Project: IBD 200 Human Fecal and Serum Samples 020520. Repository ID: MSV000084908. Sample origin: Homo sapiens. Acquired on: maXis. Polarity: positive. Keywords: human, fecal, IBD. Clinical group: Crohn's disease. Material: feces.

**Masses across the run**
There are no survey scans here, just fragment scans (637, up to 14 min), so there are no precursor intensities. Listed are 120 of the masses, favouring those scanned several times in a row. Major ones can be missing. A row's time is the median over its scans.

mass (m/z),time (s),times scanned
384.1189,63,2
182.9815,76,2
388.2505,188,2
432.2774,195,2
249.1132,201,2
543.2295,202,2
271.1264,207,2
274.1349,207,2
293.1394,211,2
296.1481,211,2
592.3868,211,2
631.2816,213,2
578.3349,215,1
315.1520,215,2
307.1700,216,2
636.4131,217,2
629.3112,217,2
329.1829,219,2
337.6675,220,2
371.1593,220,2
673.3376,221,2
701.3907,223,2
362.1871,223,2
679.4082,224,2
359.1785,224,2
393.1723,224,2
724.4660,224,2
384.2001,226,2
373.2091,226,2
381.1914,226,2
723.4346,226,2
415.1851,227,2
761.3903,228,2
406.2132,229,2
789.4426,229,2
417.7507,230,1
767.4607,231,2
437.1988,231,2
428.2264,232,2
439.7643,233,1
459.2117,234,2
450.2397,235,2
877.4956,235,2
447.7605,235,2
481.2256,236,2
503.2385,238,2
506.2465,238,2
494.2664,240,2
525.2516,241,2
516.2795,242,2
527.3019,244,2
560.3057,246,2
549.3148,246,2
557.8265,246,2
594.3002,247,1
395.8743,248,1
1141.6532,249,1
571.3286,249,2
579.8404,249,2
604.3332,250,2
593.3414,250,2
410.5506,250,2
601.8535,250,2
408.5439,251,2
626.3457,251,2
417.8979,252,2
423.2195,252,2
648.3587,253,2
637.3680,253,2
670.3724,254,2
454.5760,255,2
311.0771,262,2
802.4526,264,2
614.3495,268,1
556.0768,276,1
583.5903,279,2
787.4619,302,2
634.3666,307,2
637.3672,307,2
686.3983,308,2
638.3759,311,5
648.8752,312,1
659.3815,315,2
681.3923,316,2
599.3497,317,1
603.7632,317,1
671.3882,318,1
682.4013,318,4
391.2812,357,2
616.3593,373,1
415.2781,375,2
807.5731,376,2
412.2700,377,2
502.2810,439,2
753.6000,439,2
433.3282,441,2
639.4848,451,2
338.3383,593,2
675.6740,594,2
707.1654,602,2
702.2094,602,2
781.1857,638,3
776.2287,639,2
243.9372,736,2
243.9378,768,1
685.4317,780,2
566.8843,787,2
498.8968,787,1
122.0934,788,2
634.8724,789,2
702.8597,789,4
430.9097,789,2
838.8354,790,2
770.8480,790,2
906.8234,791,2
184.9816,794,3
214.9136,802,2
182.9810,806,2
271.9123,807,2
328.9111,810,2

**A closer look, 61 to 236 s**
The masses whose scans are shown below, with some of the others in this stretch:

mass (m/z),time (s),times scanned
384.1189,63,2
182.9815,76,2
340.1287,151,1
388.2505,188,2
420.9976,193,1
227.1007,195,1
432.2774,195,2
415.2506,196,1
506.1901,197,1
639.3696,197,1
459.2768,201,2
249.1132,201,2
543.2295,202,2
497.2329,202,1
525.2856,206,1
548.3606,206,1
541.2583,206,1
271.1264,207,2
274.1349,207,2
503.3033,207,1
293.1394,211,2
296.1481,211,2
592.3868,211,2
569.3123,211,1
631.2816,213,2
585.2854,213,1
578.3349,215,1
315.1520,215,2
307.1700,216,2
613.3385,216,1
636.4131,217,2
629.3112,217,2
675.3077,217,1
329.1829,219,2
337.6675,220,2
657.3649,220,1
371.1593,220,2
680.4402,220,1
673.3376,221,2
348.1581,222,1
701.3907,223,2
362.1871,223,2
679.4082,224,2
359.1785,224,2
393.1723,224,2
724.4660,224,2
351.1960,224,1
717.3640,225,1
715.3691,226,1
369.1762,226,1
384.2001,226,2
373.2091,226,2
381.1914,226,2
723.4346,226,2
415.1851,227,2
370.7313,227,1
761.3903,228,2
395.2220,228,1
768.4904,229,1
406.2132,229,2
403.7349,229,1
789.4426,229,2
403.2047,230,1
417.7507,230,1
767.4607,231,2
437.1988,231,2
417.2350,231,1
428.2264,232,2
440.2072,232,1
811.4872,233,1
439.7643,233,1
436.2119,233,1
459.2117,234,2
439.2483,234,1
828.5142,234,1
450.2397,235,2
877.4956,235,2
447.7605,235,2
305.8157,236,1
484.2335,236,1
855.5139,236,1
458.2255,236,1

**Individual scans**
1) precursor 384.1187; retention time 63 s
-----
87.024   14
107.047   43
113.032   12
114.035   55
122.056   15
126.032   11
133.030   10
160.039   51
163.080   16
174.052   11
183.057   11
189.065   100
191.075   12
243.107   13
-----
Tentatively amoxicilloic acid, CC1(C)SC(C(NC(=O)C(N)c2ccc(O)cc2)C(=O)O)NC1C(=O)O or a related isomer (C16H21N3O6S, [M+H]+).
Peaks:
- 133.030: C8H5O2+
- 160.039: C9H6NO2+
- 163.080: C7H15O2S+
- 189.065: C10H9N2O2+
- 191.075: C8H15O3S+
- 243.107: C12H19O3S+

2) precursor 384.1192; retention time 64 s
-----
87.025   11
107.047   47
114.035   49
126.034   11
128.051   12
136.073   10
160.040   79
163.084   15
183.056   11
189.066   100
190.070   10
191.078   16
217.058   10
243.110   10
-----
Tentatively amoxicilloic acid, CC1(C)SC(C(NC(=O)C(N)c2ccc(O)cc2)C(=O)O)NC1C(=O)O or a related isomer (C16H21N3O6S, [M+H]+).
Peaks:
- 160.040: C9H6NO2+
- 183.056: C11H7N2O+
- 189.066: C10H9N2O2+

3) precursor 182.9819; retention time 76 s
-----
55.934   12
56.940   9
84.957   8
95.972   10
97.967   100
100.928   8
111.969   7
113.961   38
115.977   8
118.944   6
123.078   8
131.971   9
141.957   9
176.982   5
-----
Likely inorganic or metal-containing ion.

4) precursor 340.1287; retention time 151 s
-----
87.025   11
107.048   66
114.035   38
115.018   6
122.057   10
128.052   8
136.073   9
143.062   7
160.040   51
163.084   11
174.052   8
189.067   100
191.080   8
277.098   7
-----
[M+H]+ of C15H21N3O4S; best candidate, uncertain: CC1(C)SC(CNC(=O)C(N)c2ccc(O)cc2)NC1C(=O)O.
Possible structures for C15H21N3O4S [M+H]+ (probability):
- CC1(C)SC(CNC(=O)C(N)c2ccc(O)cc2)NC1C(=O)O, p=61%
- other, p=39%
Peaks:
- 128.052: C6H10NS+
- 160.040: C9H6NO2+
- 174.052: C5H8N3O4+
- 189.067: C10H9N2O2+
- 191.080: C10H11N2O2+
- 277.098: C14H17N2O2S+ loss of CH5NO2

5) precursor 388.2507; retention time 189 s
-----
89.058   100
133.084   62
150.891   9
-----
[M+NH4]+ of C16H34O9, probably Octaethylene glycol, OCCOCCOCCOCCOCCOCCOCCOCCO.
Possible structures for C16H34O9 [M+NH4]+ (probability):
- Octaethylene glycol, OCCOCCOCCOCCOCCOCCOCCOCCO, p=80%
- other, p=20%
Peaks:
- 89.058: C4H9O2+

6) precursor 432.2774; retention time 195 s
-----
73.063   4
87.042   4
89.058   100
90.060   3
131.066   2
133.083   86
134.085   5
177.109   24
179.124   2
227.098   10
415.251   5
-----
[M+NH4]+ of C18H38O10, probably Nonaethylene glycol, OCCOCCOCCOCCOCCOCCOCCOCCOCCO. Much of the strong signal is not assigned to this ion.

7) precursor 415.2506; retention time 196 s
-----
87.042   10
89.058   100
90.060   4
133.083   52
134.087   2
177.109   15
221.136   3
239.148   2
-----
Elutes with scan 6, and together they fit one molecule, C18H38O10, as [M+NH4]+ there and [M+H]+ here. Best structure, with high confidence: Nonaethylene glycol, OCCOCCOCCOCCOCCOCCOCCOCCOCCO (C18H38O10, [M+H]+).
Possible structures for C18H38O10 [M+H]+ (probability):
- Nonaethylene glycol, OCCOCCOCCOCCOCCOCCOCCOCCOCCO, p=92%
- other, p=8%
Peaks:
- 89.058: C4H9O2+

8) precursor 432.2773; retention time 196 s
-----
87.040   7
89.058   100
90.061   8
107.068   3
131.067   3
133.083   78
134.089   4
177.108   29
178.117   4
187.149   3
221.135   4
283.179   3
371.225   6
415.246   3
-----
[M+NH4]+ of C18H38O10, probably Nonaethylene glycol, OCCOCCOCCOCCOCCOCCOCCOCCOCCO. Much of the strong signal is not assigned to this ion.

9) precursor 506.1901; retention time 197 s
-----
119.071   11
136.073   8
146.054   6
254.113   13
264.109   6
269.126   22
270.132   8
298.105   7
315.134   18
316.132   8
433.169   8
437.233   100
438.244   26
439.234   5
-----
Tentative composition C27H28N3O7+. A better scan would help confirm this. Much of the strong signal is not assigned to this ion.

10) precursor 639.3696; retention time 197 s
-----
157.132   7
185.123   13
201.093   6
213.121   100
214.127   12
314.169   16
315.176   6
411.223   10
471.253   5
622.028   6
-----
Likely formula C30H50N6O9 ([M+H]+, ion C30H51N6O9+). Likely class: Polypeptides.
Peaks:
- 214.127: C8H16N5O2+

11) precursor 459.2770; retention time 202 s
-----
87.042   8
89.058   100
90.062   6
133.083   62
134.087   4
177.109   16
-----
Best structure, with high confidence: decaethylene glycol, OCCOCCOCCOCCOCCOCCOCCOCCOCCOCCO (C20H42O11, [M+H]+).
Possible structures for C20H42O11 [M+H]+ (probability):
- decaethylene glycol, OCCOCCOCCOCCOCCOCCOCCOCCOCCOCCO, p=91%
- other, p=9%
Peaks:
- 89.058: C4H9O2+

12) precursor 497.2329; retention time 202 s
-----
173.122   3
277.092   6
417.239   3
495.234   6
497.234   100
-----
Comes out with scan 11, and together they fit one molecule, C20H42O11, as [M+H]+ there and [M+K]+ here. That would make the ion C20H42KO11+.

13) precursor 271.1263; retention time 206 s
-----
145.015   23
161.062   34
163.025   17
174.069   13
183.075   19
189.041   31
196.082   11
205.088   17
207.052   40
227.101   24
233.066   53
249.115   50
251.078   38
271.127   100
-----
Likely calcium adduct ion: CaC9H24N2O3Na+.

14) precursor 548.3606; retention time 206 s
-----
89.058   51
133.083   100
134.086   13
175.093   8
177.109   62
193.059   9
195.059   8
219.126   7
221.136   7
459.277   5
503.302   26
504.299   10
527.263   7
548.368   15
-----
Tentative composition C24H54NO12+. A better scan would help confirm this. Much of the strong signal is not assigned to this ion.

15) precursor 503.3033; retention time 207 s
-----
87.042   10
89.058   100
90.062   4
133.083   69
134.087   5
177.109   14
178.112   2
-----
[M+H]+ of C22H46O12, probably undecaethylene glycol, OCCOCCOCCOCCOCCOCCOCCOCCOCCOCCOCCO. A better scan would help confirm this.
Possible structures for C22H46O12 [M+H]+ (probability):
- undecaethylene glycol, OCCOCCOCCOCCOCCOCCOCCOCCOCCOCCOCCO, p=85%
- other, p=15%
Peaks:
- 87.042: C4H7O2+
- 89.058: C4H9O2+

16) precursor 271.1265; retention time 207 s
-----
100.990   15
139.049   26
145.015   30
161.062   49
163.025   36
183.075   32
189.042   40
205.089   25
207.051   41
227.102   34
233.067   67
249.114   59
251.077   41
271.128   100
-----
Likely calcium adduct ion: CaC9H24N2O3Na+.

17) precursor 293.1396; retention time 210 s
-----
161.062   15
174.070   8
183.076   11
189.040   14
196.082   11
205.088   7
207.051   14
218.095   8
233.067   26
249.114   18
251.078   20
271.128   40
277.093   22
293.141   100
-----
Likely calcium adduct ion: CaC15H25O3+.

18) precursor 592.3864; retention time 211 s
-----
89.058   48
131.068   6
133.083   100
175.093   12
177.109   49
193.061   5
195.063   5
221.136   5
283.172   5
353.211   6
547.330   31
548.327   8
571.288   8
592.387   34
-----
Tentative composition C26H58NO13+. A better scan would help confirm this. Much of the strong signal is not assigned to this ion.

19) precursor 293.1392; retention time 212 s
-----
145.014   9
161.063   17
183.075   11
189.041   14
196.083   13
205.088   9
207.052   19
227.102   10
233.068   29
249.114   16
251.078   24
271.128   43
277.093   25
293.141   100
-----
Likely calcium adduct ion: CaC15H25O3+.

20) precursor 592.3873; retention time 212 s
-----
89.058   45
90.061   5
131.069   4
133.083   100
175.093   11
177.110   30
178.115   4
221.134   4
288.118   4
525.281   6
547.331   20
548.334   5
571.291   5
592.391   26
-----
Likely formula C26H54O13 ([M+NH4]+, ion C26H58NO13+). Much of the strong signal is not assigned to this ion.

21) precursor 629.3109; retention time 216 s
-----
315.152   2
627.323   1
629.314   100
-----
[M+K]+ of C26H54O14, probably HO-PEG13-OH, OCCOCCOCCOCCOCCOCCOCCOCCOCCOCCOCCOCCOCCO. This ion alone may not settle the call.
Peaks:
- 315.152: C21H24K+
- 629.314: C26H54KO14+ (precursor)

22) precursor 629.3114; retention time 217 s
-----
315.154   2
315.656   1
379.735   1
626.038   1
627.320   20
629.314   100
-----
Tentative composition C26H54KO14+. This ion alone may not settle the call.

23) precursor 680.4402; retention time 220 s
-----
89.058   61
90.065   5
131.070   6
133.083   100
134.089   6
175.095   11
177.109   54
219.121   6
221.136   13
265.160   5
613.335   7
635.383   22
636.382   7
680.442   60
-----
Tentative composition C30H66NO15+.

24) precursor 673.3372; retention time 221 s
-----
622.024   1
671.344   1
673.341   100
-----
Tentative composition C28H58KO15+. This ion alone may not settle the call.

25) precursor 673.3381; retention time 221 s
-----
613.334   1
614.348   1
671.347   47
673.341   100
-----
Tentative composition C28H58KO15+. This ion alone may not settle the call.

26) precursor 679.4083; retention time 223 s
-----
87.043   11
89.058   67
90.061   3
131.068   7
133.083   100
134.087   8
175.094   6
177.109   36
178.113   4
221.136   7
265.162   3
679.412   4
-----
Tentative composition C30H63O16+. A better scan would help confirm this. Much of the strong signal is not assigned to this ion.

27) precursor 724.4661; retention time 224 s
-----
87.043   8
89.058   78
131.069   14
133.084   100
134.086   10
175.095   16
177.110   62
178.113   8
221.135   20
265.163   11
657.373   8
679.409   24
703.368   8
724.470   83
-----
Tentative composition C32H70NO16+.
Possible structures for C32H66O16 [M+NH4]+ (probability):
- OCCOCCOCCOCCOCCOCCOCCOCCCCOCCOCCOCCOCCOCCOCCOCCO (in silico), p=11%
- CCOCCOCCOCCOCCOCCOCCOCCOCCOCCOCCOCCOCCOCCOCCOCCO, p=4%
- other, p=85%
Peaks:
- 87.043: C4H7O2+
- 89.058: C4H9O2+
- 131.069: C6H11O3+
- 175.095: C8H15O4+
- 265.163: C12H25O6+
- 679.409: C30H63O16+ loss of C2H7N
- 724.470: C32H70NO16+ (precursor)

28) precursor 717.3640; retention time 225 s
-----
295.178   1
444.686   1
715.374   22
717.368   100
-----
Tentative composition C30H62KO16+. This ion alone may not settle the call.

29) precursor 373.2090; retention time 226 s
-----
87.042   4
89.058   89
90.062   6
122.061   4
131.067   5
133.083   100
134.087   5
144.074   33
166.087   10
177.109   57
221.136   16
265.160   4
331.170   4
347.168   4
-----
Likely magnesium adduct ion: MgC17H35NO4S+.

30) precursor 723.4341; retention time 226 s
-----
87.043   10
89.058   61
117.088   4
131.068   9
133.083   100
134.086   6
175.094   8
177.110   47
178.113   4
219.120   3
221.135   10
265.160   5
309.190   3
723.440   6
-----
Tentative composition C32H67O17+. A better scan would help confirm this. Much of the strong signal is not assigned to this ion.

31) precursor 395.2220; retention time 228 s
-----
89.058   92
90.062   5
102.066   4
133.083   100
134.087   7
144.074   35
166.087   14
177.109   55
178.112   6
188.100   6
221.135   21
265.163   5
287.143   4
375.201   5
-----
Likely magnesium adduct ion: MgC18H33N3O5+.

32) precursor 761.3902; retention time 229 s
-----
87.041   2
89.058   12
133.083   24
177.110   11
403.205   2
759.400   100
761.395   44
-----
Tentative composition C32H66KO17+. This ion alone may not settle the call. Much of the strong signal is not assigned to this ion.

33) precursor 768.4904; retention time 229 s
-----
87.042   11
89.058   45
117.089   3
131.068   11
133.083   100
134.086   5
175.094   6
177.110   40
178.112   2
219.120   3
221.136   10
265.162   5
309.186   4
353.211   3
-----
Likely formula C34H70O17 ([M+NH4]+, ion C34H74NO17+). Much of the strong signal is not assigned to this ion.

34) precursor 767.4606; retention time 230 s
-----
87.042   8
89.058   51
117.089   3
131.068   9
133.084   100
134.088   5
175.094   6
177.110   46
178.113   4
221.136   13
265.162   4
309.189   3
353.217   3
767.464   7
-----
Composition C34H71O18+; not identified further. Much of the strong signal is not assigned to this ion.

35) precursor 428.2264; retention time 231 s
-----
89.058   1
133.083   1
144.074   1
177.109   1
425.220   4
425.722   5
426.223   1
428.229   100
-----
Tentative composition C22H30N5O4+. A better scan would help confirm this.

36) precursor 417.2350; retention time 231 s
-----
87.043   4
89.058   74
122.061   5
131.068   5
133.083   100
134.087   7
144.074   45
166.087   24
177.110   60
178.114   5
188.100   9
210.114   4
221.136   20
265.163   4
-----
Likely magnesium adduct ion: MgC13H37N4O9+.

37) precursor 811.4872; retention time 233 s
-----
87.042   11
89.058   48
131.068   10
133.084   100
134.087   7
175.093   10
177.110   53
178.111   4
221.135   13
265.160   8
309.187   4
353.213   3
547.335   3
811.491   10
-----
Tentative composition C36H75O19+. This ion alone may not settle the call. Much of the strong signal is not assigned to this ion.

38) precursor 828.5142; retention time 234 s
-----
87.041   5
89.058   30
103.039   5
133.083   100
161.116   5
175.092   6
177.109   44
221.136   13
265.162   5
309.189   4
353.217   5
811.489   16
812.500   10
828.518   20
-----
Tentative composition C36H78NO19+. A better scan would help confirm this. Much of the strong signal is not assigned to this ion.

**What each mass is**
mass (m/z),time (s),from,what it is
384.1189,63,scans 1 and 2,"tentatively amoxicilloic acid or an isomer, C16H21N3O6S [M+H]+"
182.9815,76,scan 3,probably an inorganic or metal-containing ion
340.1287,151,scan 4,"tentatively CC1(C)SC(CNC(=O)C(N)c2ccc(O)cc2)NC1C(=O)O, C15H21N3O4S [M+H]+"
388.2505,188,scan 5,"likely Octaethylene glycol, C16H34O9 [M+NH4]+, usually a lab contaminant"
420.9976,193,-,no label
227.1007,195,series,"probably an ethoxylated polymer, one of a series with steps of C2H4O"
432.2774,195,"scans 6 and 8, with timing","probably [M+NH4]+ of the molecule that gives 415.2506 (Nonaethylene glycol), usually a lab contaminant"
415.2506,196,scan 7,"Nonaethylene glycol, C18H38O10 [M+H]+, usually a lab contaminant"
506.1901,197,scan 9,tentatively C27H28N3O7+ (the spectrum may be mixed)
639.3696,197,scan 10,probably C30H50N6O9 [M+H]+
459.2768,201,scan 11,"decaethylene glycol, C20H42O11 [M+H]+, usually a lab contaminant"
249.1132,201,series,"probably an ethoxylated polymer, one of a series with steps of C2H4O"
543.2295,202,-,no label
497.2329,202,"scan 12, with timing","probably [M+K]+ of the molecule that gives 459.2768 (decaethylene glycol), usually a lab contaminant"
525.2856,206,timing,"probably [M+Na]+ of the molecule that gives 503.3033 (likely undecaethylene glycol), usually a lab contaminant"
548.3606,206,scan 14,"tentatively C24H54NO12+ (the spectrum may be mixed), in a PEG-type series, so probably a contaminant"
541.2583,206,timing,"probably [M+K]+ of the molecule that gives 503.3033 (likely undecaethylene glycol), usually a lab contaminant"
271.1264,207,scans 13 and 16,"probably a calcium adduct ion, in a PEG-type series, so probably a contaminant"
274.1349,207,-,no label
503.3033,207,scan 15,"likely undecaethylene glycol, C22H46O12 [M+H]+, usually a lab contaminant"
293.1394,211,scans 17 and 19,"probably a calcium adduct ion, in a PEG-type series, so probably a contaminant"
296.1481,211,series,"probably an ethoxylated polymer, one of a series with steps of C2H4O"
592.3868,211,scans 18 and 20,"probably C26H54O13 [M+NH4]+ (the spectrum may be mixed), in a PEG-type series, so probably a contaminant"
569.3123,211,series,"probably an ethoxylated polymer, one of a series with steps of C2H4O"
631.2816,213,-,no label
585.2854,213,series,"probably an ethoxylated polymer, one of a series with steps of C2H4O"
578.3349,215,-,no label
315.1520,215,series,"probably an ethoxylated polymer, one of a series with steps of C2H4O"
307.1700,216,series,"probably an ethoxylated polymer, one of a series with steps of C2H4O"
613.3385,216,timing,"probably [M+Na]+ of the molecule that gives 629.3112 (likely HO-PEG13-OH), usually a lab contaminant"
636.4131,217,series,"probably an ethoxylated polymer, one of a series with steps of C2H4O"
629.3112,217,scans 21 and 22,"likely HO-PEG13-OH, C26H54O14 [M+K]+, usually a lab contaminant"
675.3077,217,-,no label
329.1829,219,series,"probably an ethoxylated polymer, one of a series with steps of C2H4O"
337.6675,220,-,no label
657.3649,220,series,"probably an ethoxylated polymer, one of a series with steps of C2H4O"
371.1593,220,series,"probably an ethoxylated polymer, one of a series with steps of C2H4O"
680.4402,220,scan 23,"tentatively C30H66NO15+, in a PEG-type series, so probably a contaminant"
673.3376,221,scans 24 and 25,"tentatively C28H58KO15+, in a PEG-type series, so probably a contaminant"
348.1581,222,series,"probably an ethoxylated polymer, one of a series with steps of C2H4O"
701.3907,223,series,"probably an ethoxylated polymer, one of a series with steps of C2H4O"
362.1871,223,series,"probably an ethoxylated polymer, one of a series with steps of C2H4O"
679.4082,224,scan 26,"tentatively C30H63O16+ (the spectrum may be mixed), in a PEG-type series, so probably a contaminant"
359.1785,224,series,"probably an ethoxylated polymer, one of a series with steps of C2H4O"
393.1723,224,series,"probably an ethoxylated polymer, one of a series with steps of C2H4O"
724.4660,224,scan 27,"tentatively C32H70NO16+, in a PEG-type series, so probably a contaminant"
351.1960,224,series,"probably an ethoxylated polymer, one of a series with steps of C2H4O"
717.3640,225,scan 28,"tentatively C30H62KO16+, in a PEG-type series, so probably a contaminant"
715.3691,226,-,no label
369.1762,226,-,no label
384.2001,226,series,"probably an ethoxylated polymer, one of a series with steps of C2H4O"
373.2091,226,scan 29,"probably a magnesium adduct ion, in a PEG-type series, so probably a contaminant"
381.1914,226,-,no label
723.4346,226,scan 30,"tentatively C32H67O17+ (the spectrum may be mixed), in a PEG-type series, so probably a contaminant"
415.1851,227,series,"probably an ethoxylated polymer, one of a series with steps of C2H4O"
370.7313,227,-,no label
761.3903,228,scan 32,"tentatively C32H66KO17+ (the spectrum may be mixed), in a PEG-type series, so probably a contaminant"
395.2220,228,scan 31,"probably a magnesium adduct ion, in a PEG-type series, so probably a contaminant"
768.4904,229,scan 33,"probably C34H70O17 [M+NH4]+ (the spectrum may be mixed), in a PEG-type series, so probably a contaminant"
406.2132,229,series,"probably an ethoxylated polymer, one of a series with steps of C2H4O"
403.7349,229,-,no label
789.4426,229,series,"probably an ethoxylated polymer, one of a series with steps of C2H4O"
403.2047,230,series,"probably an ethoxylated polymer, one of a series with steps of C2H4O"
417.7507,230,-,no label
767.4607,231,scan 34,"probably C34H71O18+ (the spectrum may be mixed), in a PEG-type series, so probably a contaminant"
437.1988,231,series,"probably an ethoxylated polymer, one of a series with steps of C2H4O"
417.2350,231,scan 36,"probably a magnesium adduct ion, in a PEG-type series, so probably a contaminant"
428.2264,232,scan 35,tentatively C22H30N5O4+
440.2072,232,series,"probably an ethoxylated polymer, one of a series with steps of C2H4O"
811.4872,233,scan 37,"tentatively C36H75O19+ (the spectrum may be mixed), in a PEG-type series, so probably a contaminant"
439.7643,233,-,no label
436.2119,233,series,"probably an ethoxylated polymer, one of a series with steps of C2H4O"
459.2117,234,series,"probably an ethoxylated polymer, one of a series with steps of C2H4O"
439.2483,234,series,"probably an ethoxylated polymer, one of a series with steps of C2H4O"
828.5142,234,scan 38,tentatively C36H78NO19+ (the spectrum may be mixed)
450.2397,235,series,"probably an ethoxylated polymer, one of a series with steps of C2H4O"
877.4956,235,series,"probably an ethoxylated polymer, one of a series with steps of C2H4O"
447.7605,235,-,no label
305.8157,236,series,"probably an ethoxylated polymer, one of a series with steps of C2H4O"
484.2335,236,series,"probably an ethoxylated polymer, one of a series with steps of C2H4O"
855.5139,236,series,"probably an ethoxylated polymer, one of a series with steps of C2H4O"
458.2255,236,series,"probably an ethoxylated polymer, one of a series with steps of C2H4O"

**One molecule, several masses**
- At 196 s, 2 masses probably come from one molecule, Nonaethylene glycol (C18H38O10), usually a lab contaminant: 415.2506 [M+H]+ and 432.2774 [M+NH4]+.
- At 201 s, 2 masses probably come from one molecule, decaethylene glycol (C20H42O11), usually a lab contaminant: 459.2768 [M+H]+ and 497.2329 [M+K]+.
- At 207 s, 3 masses probably come from one molecule, likely undecaethylene glycol (C22H46O12), usually a lab contaminant: 503.3033 [M+H]+, 525.2856 [M+Na]+ and 541.2583 [M+K]+.
- At 217 s, 2 masses probably come from one molecule, likely HO-PEG13-OH (C26H54O14), usually a lab contaminant: 629.3112 [M+K]+ and 613.3385 [M+Na]+.